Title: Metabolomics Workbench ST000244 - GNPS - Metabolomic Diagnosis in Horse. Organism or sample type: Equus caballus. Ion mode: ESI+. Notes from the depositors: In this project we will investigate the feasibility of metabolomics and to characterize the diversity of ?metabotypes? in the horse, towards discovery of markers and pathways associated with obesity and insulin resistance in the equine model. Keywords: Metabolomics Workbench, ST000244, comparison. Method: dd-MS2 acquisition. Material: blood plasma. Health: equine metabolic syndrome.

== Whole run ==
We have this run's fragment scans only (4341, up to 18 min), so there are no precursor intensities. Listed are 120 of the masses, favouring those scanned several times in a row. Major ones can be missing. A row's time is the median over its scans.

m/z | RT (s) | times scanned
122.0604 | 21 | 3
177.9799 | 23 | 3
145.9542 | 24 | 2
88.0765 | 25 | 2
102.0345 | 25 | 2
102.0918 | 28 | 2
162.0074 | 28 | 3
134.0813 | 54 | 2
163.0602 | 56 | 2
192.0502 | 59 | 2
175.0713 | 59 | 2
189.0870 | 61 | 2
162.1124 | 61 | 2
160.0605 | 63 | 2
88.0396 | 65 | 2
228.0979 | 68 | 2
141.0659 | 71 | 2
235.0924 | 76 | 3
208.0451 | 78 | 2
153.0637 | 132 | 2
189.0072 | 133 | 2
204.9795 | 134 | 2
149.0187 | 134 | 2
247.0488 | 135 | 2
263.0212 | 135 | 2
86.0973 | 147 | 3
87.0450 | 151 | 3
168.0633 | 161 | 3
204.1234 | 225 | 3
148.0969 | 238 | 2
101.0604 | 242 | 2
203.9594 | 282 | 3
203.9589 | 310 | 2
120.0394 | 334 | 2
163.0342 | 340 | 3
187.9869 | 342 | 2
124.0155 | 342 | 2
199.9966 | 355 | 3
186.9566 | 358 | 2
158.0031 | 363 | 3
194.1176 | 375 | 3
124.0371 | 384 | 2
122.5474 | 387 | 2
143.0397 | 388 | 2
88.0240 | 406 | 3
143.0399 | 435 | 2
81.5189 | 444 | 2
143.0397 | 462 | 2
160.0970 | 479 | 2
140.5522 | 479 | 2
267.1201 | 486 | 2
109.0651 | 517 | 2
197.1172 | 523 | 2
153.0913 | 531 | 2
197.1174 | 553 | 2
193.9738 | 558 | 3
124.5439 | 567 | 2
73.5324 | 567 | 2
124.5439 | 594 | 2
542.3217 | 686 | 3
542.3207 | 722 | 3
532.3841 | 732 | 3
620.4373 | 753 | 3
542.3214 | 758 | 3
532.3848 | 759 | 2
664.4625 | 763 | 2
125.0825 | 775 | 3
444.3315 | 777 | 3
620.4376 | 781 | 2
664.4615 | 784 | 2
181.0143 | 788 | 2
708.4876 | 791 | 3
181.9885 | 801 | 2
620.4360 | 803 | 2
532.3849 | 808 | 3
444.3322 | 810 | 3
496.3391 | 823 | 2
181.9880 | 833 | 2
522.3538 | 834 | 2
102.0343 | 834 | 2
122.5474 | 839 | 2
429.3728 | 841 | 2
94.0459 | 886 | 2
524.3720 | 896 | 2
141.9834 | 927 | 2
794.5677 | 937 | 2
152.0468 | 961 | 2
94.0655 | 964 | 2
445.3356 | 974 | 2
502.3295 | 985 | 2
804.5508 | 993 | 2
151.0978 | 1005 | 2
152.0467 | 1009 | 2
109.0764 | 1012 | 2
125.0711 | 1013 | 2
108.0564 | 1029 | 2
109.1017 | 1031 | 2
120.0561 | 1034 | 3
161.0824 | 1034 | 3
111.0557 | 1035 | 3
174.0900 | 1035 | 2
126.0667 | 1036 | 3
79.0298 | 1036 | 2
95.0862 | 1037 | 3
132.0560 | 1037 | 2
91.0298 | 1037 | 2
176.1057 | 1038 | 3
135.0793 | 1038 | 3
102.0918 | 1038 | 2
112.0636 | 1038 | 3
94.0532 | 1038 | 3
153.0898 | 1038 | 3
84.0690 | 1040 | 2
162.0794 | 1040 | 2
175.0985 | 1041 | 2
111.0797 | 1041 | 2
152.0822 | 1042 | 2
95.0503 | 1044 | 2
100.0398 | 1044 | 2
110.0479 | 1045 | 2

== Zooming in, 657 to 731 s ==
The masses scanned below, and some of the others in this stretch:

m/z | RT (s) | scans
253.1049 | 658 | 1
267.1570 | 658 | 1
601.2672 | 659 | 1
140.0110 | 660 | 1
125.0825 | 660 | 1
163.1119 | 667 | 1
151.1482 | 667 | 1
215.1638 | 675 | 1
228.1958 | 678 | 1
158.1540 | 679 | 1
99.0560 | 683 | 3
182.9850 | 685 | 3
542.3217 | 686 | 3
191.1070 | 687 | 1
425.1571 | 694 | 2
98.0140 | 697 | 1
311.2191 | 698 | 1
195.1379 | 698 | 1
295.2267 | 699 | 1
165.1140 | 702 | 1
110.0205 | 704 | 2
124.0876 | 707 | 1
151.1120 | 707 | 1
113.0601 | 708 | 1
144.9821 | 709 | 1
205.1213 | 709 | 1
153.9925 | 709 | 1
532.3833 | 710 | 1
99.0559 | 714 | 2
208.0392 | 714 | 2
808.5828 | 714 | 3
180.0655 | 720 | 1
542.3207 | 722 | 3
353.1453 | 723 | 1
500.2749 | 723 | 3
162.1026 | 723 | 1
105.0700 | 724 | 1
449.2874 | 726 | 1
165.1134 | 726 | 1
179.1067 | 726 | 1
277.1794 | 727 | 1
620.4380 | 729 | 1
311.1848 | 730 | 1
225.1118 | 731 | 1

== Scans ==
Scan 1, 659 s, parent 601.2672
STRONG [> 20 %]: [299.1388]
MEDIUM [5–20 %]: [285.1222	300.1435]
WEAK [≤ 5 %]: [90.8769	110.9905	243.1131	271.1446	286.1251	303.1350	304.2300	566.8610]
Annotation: Ion formula C33H37N4O7+; adduct and structure open. Confidence 0.95. Likely class: Tetrapyrroles and derivatives.
Assigned peaks: 271.1446 C16H19N2O2+; 299.1388 C17H19N2O3+

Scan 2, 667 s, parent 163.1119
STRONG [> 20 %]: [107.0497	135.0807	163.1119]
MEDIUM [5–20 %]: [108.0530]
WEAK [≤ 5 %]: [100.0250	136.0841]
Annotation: Ion formula C11H15O+; adduct and structure open. Confidence 1.00.
Chance of each structure for C11H16O2 [M+H-H2O]+: 1-(4-ethoxyphenyl)propan-1-ol, CCOc1ccc(C(O)CC)cc1, p=0.18; other, p=0.82
Assigned peaks: 107.0497 C7H7O+ (loss of C4H8); 135.0807 C9H11O+ (loss of C2H4); 163.1119 C11H15O+ (precursor)

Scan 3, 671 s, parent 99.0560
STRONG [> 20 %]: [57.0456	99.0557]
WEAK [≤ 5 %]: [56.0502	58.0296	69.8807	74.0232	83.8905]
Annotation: Likely formula C4H6N2O ([M+H]+, ion C4H7N2O+). Confidence 0.97.
Assigned peaks: 57.0456 C2H5N2+ (loss of C2H2O); 99.0557 C4H7N2O+ (precursor)

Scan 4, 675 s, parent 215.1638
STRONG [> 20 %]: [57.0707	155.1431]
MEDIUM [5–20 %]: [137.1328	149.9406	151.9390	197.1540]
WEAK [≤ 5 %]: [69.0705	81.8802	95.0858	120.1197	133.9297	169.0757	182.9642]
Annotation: Likely formula C12H22O3 ([M+H]+, ion C12H23O3+). Confidence 0.88.
Assigned peaks: 57.0707 C4H9+; 69.0705 C5H9+; 95.0858 C7H11+; 137.1328 C10H17+ (loss of C2H6O3); 155.1431 C10H19O+ (loss of C2H4O2); 197.1540 C12H21O2+ (loss of H2O)

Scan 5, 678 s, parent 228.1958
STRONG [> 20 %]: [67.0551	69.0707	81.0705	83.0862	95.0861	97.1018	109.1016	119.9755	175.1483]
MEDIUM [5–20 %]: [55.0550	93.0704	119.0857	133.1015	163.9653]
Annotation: Ion formula C13H26NO2+; adduct and structure open. Confidence 1.00.
Assigned peaks: 55.0550 C4H7+; 67.0551 C5H7+; 69.0707 C5H9+; 81.0705 C6H9+; 83.0862 C6H11+; 93.0704 C7H9+; 95.0861 C7H11+; 97.1018 C7H13+; 109.1016 C8H13+; 119.0857 C9H11+; 133.1015 C10H13+; 175.1483 C13H19+ (loss of 2 H2O + NH3)

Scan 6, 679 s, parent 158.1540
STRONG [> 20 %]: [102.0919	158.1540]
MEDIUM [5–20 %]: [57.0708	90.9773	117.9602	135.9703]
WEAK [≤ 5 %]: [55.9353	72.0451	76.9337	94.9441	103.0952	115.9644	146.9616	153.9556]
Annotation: Likely formula C9H19NO ([M+H]+, ion C9H20NO+). Confidence 0.90.
Assigned peaks: 57.0708 C4H9+; 72.0451 C3H6NO+ (loss of C6H14); 102.0919 C5H12NO+ (loss of C4H8); 158.1540 C9H20NO+ (precursor)

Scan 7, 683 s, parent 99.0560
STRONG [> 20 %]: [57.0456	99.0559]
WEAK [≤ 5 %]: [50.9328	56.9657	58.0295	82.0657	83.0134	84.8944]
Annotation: Likely formula C4H6N2O ([M+H]+, ion C4H7N2O+). Confidence 0.94.
Chance of each structure for C4H6N2O [M+H]+: 3,5-dimethyl-1,2,4-oxadiazole, Cc1noc(C)n1, p=0.12; other, p=0.88
Assigned peaks: 57.0456 C2H5N2+ (loss of C2H2O); 99.0559 C4H7N2O+ (precursor)

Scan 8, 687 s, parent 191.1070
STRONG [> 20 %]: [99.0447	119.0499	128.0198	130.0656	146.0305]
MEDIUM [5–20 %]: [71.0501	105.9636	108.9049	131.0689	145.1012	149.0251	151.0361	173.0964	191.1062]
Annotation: Likely formula C12H14O2 ([M+H]+, ion C12H15O2+). Some main peaks are unassigned, so the spectrum may be mixed.

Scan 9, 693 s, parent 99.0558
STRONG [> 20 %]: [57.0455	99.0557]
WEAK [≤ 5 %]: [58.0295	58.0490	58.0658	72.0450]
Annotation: Likely formula C4H6N2O ([M+H]+, ion C4H7N2O+). Confidence 0.93.
Chance of each structure for C4H6N2O [M+H]+: 3,5-dimethyl-1,2,4-oxadiazole, Cc1noc(C)n1, p=0.12; other, p=0.88
Assigned peaks: 57.0455 C2H5N2+ (loss of C2H2O); 99.0557 C4H7N2O+ (precursor)

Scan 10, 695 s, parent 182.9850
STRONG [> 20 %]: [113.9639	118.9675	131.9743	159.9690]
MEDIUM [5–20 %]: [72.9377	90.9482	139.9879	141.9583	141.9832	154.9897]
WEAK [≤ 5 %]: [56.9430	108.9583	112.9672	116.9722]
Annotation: Likely inorganic or metal-containing ion. Confidence 0.80.

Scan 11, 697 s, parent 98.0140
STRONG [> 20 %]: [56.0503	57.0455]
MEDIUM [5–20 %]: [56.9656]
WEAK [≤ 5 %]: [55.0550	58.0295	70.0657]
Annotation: Unknown.

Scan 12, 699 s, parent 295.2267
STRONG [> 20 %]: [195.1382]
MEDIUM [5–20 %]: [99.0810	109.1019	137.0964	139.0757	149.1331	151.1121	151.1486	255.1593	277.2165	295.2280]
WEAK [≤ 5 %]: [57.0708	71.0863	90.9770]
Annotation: Ion formula C18H31O3+; adduct and structure open. Confidence 0.99.
Assigned peaks: 99.0810 C6H11O+; 109.1019 C8H13+; 137.0964 C9H13O+; 139.0757 C8H11O2+; 149.1331 C11H17+; 151.1121 C10H15O+; 151.1486 C11H19+; 195.1382 C12H19O2+; 277.2165 C18H29O2+ (loss of H2O); 295.2280 C18H31O3+ (precursor)

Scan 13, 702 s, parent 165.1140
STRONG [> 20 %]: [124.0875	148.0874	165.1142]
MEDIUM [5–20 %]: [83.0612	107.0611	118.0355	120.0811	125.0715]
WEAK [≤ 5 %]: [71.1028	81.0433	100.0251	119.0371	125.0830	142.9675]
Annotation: Tentative composition C8H13N4+. This scan alone may not settle the call. Confidence 0.82.
Assigned peaks: 83.0612 C4H7N2+ (loss of C4H6N2); 107.0611 C6H7N2+ (loss of C2H6N2); 124.0875 C6H10N3+ (loss of C2H3N); 125.0830 C5H9N4+ (loss of C3H4); 148.0874 C8H10N3+ (loss of NH3); 165.1142 C8H13N4+ (precursor)

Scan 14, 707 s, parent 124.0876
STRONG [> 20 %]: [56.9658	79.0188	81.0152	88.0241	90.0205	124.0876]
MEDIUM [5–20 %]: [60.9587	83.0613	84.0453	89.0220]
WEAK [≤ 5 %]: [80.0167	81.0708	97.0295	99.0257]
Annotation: Tentative composition C6H10N3+. Some main peaks are unassigned, so the spectrum may be mixed.

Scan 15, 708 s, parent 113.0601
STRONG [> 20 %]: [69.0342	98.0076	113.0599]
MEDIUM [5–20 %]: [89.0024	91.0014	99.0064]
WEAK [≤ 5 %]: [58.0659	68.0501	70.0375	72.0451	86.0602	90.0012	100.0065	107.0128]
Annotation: Ion formula C6H9O2+; adduct and structure open. Confidence 0.96.
Chance of each structure for C6H10O3 [M+H-H2O]+: (Hydroxyethyl)methacrylate, C=C(C)C(=O)OCCO, p=0.23; other, p=0.77
Assigned peaks: 69.0342 C4H5O+ (loss of C2H4O); 113.0599 C6H9O2+ (precursor)

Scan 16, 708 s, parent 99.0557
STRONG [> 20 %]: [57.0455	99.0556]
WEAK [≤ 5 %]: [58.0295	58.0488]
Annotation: Likely formula C4H6N2O ([M+H]+, ion C4H7N2O+). This scan alone may not settle the call. Confidence 0.88.
Chance of each structure for C4H6N2O [M+H]+: 3,5-dimethyl-1,2,4-oxadiazole, Cc1noc(C)n1, p=0.10; other, p=0.90
Assigned peaks: 57.0455 C2H5N2+ (loss of C2H2O); 99.0556 C4H7N2O+ (precursor)

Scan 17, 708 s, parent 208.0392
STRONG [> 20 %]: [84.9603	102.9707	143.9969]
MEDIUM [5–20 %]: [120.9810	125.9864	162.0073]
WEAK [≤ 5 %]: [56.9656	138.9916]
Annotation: Likely calcium adduct ion: CaC7H10N3O2+. Confidence 0.80.

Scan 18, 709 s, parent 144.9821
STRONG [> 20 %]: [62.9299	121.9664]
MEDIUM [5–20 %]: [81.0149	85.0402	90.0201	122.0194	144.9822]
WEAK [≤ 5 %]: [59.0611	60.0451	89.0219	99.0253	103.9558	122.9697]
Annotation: Likely inorganic or metal-containing ion. Confidence 0.80.

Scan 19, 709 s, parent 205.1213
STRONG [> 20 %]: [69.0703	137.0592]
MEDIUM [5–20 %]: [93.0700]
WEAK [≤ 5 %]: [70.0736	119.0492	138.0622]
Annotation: Mass differences fit C5H8 to 137.0592. Fragments with one fitting formula: 93.0700 C7H9+, 69.0703 C5H9+.

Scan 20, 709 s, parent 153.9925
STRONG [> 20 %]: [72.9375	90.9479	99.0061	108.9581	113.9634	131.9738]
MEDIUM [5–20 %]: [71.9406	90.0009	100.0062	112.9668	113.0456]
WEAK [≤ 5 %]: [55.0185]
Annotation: Likely inorganic or metal-containing ion. Confidence 0.80.

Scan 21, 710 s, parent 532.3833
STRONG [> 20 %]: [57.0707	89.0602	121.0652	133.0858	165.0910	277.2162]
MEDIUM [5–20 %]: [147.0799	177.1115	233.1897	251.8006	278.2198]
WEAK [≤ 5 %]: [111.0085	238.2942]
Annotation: [M+NH4]+ of C28H50O8, probably CC(C)(C)CC(C)(C)c1ccc(OCCOCCOCCOCCOCCOCCOCCO)cc1. Confidence 0.78. Likely class: Benzene and substituted derivatives.
Chance of each structure for C28H50O8 [M+NH4]+: CC(C)(C)CC(C)(C)c1ccc(OCCOCCOCCOCCOCCOCCOCCO)cc1, p=0.78; other, p=0.22
Assigned peaks: 57.0707 C4H9+; 111.0085 C5H3O3+; 121.0652 C8H9O+; 165.0910 C10H13O2+; 233.1897 C16H25O+; 277.2162 C18H29O2+

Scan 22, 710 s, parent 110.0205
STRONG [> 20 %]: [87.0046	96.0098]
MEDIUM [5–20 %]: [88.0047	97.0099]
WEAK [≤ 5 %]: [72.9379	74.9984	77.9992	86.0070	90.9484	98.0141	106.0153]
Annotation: Likely inorganic or metal-containing ion. Confidence 0.92.

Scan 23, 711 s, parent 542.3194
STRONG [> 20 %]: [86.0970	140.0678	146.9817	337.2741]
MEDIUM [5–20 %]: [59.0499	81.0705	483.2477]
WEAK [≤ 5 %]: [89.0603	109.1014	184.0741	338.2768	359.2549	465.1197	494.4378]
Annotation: Likely formula C26H50NO7P ([M+Na]+, ion C26H50NNaO7P+). Confidence 0.94. Likely class: Glycerophospholipids.
Assigned peaks: 59.0499 C3H7O+; 81.0705 C6H9+; 86.0970 C5H12N+; 140.0678 C5H11NNaO2+; 146.9817 C2H5NaO4P+; 483.2477 C23H41NaO7P+ (loss of C3H9N)

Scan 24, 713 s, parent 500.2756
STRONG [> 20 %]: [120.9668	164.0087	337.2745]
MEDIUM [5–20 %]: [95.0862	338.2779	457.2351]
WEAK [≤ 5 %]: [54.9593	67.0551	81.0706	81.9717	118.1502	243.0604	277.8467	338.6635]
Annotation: Likely the lipid LPE 18:2 (C23H44NO7P, [M+Na]+). This scan alone may not settle the call. Confidence 0.82.
Assigned peaks: 67.0551 C5H7+; 81.0706 C6H9+; 95.0862 C7H11+; 164.0087 C2H8NNaO4P+; 457.2351 C21H39NaO7P+ (loss of C2H5N)

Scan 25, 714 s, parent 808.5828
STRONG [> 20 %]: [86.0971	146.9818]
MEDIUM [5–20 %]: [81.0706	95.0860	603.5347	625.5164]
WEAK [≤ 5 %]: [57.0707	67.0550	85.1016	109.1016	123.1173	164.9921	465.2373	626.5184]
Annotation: Likely formula C44H84NO8P ([M+Na]+, ion C44H84NNaO8P+). Confidence 0.82. Likely class: Glycerophospholipids.
Assigned peaks: 67.0550 C5H7+; 81.0706 C6H9+; 86.0971 C5H12N+; 95.0860 C7H11+; 109.1016 C8H13+; 146.9818 C2H5NaO4P+; 465.2373 C23H39NaO6P+

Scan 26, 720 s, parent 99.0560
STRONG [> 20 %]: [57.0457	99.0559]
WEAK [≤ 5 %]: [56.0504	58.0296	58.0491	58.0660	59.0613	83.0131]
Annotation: Likely formula C4H6N2O ([M+H]+, ion C4H7N2O+). Confidence 0.97.
Assigned peaks: 57.0457 C2H5N2+ (loss of C2H2O); 99.0559 C4H7N2O+ (precursor)

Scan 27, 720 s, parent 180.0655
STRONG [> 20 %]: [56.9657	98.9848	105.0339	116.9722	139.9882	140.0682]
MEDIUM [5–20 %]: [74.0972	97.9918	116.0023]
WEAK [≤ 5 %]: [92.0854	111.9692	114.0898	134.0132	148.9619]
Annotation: Tentative composition C9H10NO3+. Some main peaks are unassigned, so the spectrum may be mixed.

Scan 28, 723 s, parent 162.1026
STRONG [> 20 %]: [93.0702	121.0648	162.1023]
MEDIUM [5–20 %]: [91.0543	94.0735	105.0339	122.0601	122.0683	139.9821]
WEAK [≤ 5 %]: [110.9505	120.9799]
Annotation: Likely formula C9H11N3 ([M+H]+, ion C9H12N3+). Confidence 0.91.
Assigned peaks: 91.0543 C7H7+ (loss of C2H5N3); 93.0702 C7H9+ (loss of C2H3N3); 121.0648 C6H7N3+•; 162.1023 C9H12N3+ (precursor)

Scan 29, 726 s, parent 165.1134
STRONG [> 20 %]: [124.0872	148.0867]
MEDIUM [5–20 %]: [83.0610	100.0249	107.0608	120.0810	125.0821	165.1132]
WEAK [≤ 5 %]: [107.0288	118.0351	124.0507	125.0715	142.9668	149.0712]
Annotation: Ion formula C8H13N4+; adduct and structure open. This scan alone may not settle the call. Confidence 0.95.
Assigned peaks: 83.0610 C4H7N2+ (loss of C4H6N2); 107.0608 C6H7N2+ (loss of C2H6N2); 124.0872 C6H10N3+ (loss of C2H3N); 125.0821 C5H9N4+ (loss of C3H4); 148.0867 C8H10N3+ (loss of NH3); 165.1132 C8H13N4+ (precursor)

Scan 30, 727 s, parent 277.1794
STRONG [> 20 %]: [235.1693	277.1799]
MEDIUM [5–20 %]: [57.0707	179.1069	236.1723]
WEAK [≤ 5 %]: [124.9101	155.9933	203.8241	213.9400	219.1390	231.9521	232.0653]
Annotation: Tentatively (2,6-ditert-butyl-4-formylphenyl) acetate, CC(=O)Oc1c(C(C)(C)C)cc(C=O)cc1C(C)(C)C or a related isomer (C17H24O3, [M+H]+). Confidence 0.50.
Chance of each structure for C17H24O3 [M+H]+: (2,6-ditert-butyl-4-formylphenyl) acetate, CC(=O)Oc1c(C(C)(C)C)cc(C=O)cc1C(C)(C)C, p=0.38; (2,4-ditert-butyl-6-formylphenyl) acetate, CC(=O)Oc1c(C=O)cc(C(C)(C)C)cc1C(C)(C)C, p=0.05; (3,6-ditert-butyl-2-formylphenyl) acetate, CC(=O)Oc1c(C(C)(C)C)ccc(C(C)(C)C)c1C=O, p=0.03; CC(=O)OC=C1C=C(C(C)(C)C)C(=O)C(C(C)(C)C)=C1, p=0.03; other, p=0.51
Assigned peaks: 57.0707 C4H9+; 179.1069 C11H15O2+ (loss of C6H10O); 235.1693 C15H23O2+ (loss of C2H2O); 277.1799 C17H25O3+ (precursor)

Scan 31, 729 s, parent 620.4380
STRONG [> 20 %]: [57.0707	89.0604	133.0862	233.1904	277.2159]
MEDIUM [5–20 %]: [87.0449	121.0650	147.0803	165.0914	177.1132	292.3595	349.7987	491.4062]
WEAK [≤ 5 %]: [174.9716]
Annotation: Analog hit: Nonoxynol-9 | CCCCCCCCCc1ccc(OCCOCCOCCOCCOCCOCCOCCOCCOCCO)cc1 | [M+NH4]+ | delta -14.0157 | -CH2. Likely C32H58O10, observed as [M+NH4]+. Treat the relationship as a lead only.
Assigned peaks: 57.0707 C4H9+; 87.0449 C4H7O2+; 89.0604 C4H9O2+; 121.0650 C8H9O+; 133.0862 C6H13O3+; 147.0803 C10H11O+; 165.0914 C10H13O2+; 177.1132 C8H17O4+; 233.1904 C16H25O+; 277.2159 C18H29O2+

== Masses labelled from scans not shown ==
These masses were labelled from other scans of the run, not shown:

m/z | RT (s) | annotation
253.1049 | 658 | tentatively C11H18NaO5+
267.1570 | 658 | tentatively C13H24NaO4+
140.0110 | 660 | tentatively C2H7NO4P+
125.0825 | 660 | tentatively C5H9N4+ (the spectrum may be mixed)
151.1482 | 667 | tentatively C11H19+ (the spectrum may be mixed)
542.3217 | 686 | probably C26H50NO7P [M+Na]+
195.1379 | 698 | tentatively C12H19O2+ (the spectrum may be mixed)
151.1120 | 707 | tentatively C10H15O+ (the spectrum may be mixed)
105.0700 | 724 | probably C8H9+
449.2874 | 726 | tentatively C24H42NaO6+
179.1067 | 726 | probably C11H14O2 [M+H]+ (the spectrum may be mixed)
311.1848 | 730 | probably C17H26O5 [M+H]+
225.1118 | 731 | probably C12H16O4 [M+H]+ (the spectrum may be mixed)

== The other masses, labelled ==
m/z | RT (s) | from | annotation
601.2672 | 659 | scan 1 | C33H37N4O7+
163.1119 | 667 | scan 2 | C11H15O+
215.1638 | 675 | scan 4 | probably C12H22O3 [M+H]+
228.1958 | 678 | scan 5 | C13H26NO2+
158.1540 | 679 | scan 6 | probably C9H19NO [M+H]+
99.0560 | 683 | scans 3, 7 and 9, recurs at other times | probably C4H6N2O [M+H]+ (perhaps background, or a peak's tail)
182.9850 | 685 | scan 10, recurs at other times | probably an inorganic or metal-containing ion (perhaps background, or a peak's tail)
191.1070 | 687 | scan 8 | probably C12H14O2 [M+H]+ (the spectrum may be mixed)
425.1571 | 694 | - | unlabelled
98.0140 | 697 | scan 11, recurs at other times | unlabelled (perhaps background, or a peak's tail)
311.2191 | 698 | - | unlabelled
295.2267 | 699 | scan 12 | C18H31O3+
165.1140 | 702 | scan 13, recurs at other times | tentatively C8H13N4+ (perhaps background, or a peak's tail)
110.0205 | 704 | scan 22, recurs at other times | probably an inorganic or metal-containing ion (perhaps background, or a peak's tail)
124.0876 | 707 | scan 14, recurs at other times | tentatively C6H10N3+ (the spectrum may be mixed) (perhaps background, or a peak's tail)
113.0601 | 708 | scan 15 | C6H9O2+
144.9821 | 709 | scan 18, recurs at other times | probably an inorganic or metal-containing ion (perhaps background, or a peak's tail)
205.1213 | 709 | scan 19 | unlabelled
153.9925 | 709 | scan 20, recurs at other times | probably an inorganic or metal-containing ion (perhaps background, or a peak's tail)
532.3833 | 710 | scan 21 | likely CC(C)(C)CC(C)(C)c1ccc(OCCOCCOCCOCCOCCOCCOCCO)cc1, C28H50O8 [M+NH4]+, usually a lab contaminant
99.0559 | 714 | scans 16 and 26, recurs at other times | probably C4H6N2O [M+H]+ (perhaps background, or a peak's tail)
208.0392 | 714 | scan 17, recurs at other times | probably a calcium adduct ion (perhaps background, or a peak's tail)
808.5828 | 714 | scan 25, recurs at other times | probably C44H84NO8P [M+Na]+ (perhaps background, or a peak's tail)
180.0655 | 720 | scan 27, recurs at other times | tentatively C9H10NO3+ (the spectrum may be mixed) (perhaps background, or a peak's tail)
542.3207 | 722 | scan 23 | probably C26H50NO7P [M+Na]+
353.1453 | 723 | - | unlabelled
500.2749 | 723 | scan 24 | likely LPE 18:2, C23H44NO7P [M+Na]+
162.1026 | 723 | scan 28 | probably C9H11N3 [M+H]+
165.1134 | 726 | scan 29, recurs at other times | probably C8H13N4+ (perhaps background, or a peak's tail)
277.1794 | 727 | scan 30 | tentatively (2,6-ditert-butyl-4-formylphenyl) acetate or an isomer, C17H24O3 [M+H]+, usually a lab contaminant
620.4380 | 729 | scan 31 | probably C32H58O10 [M+NH4]+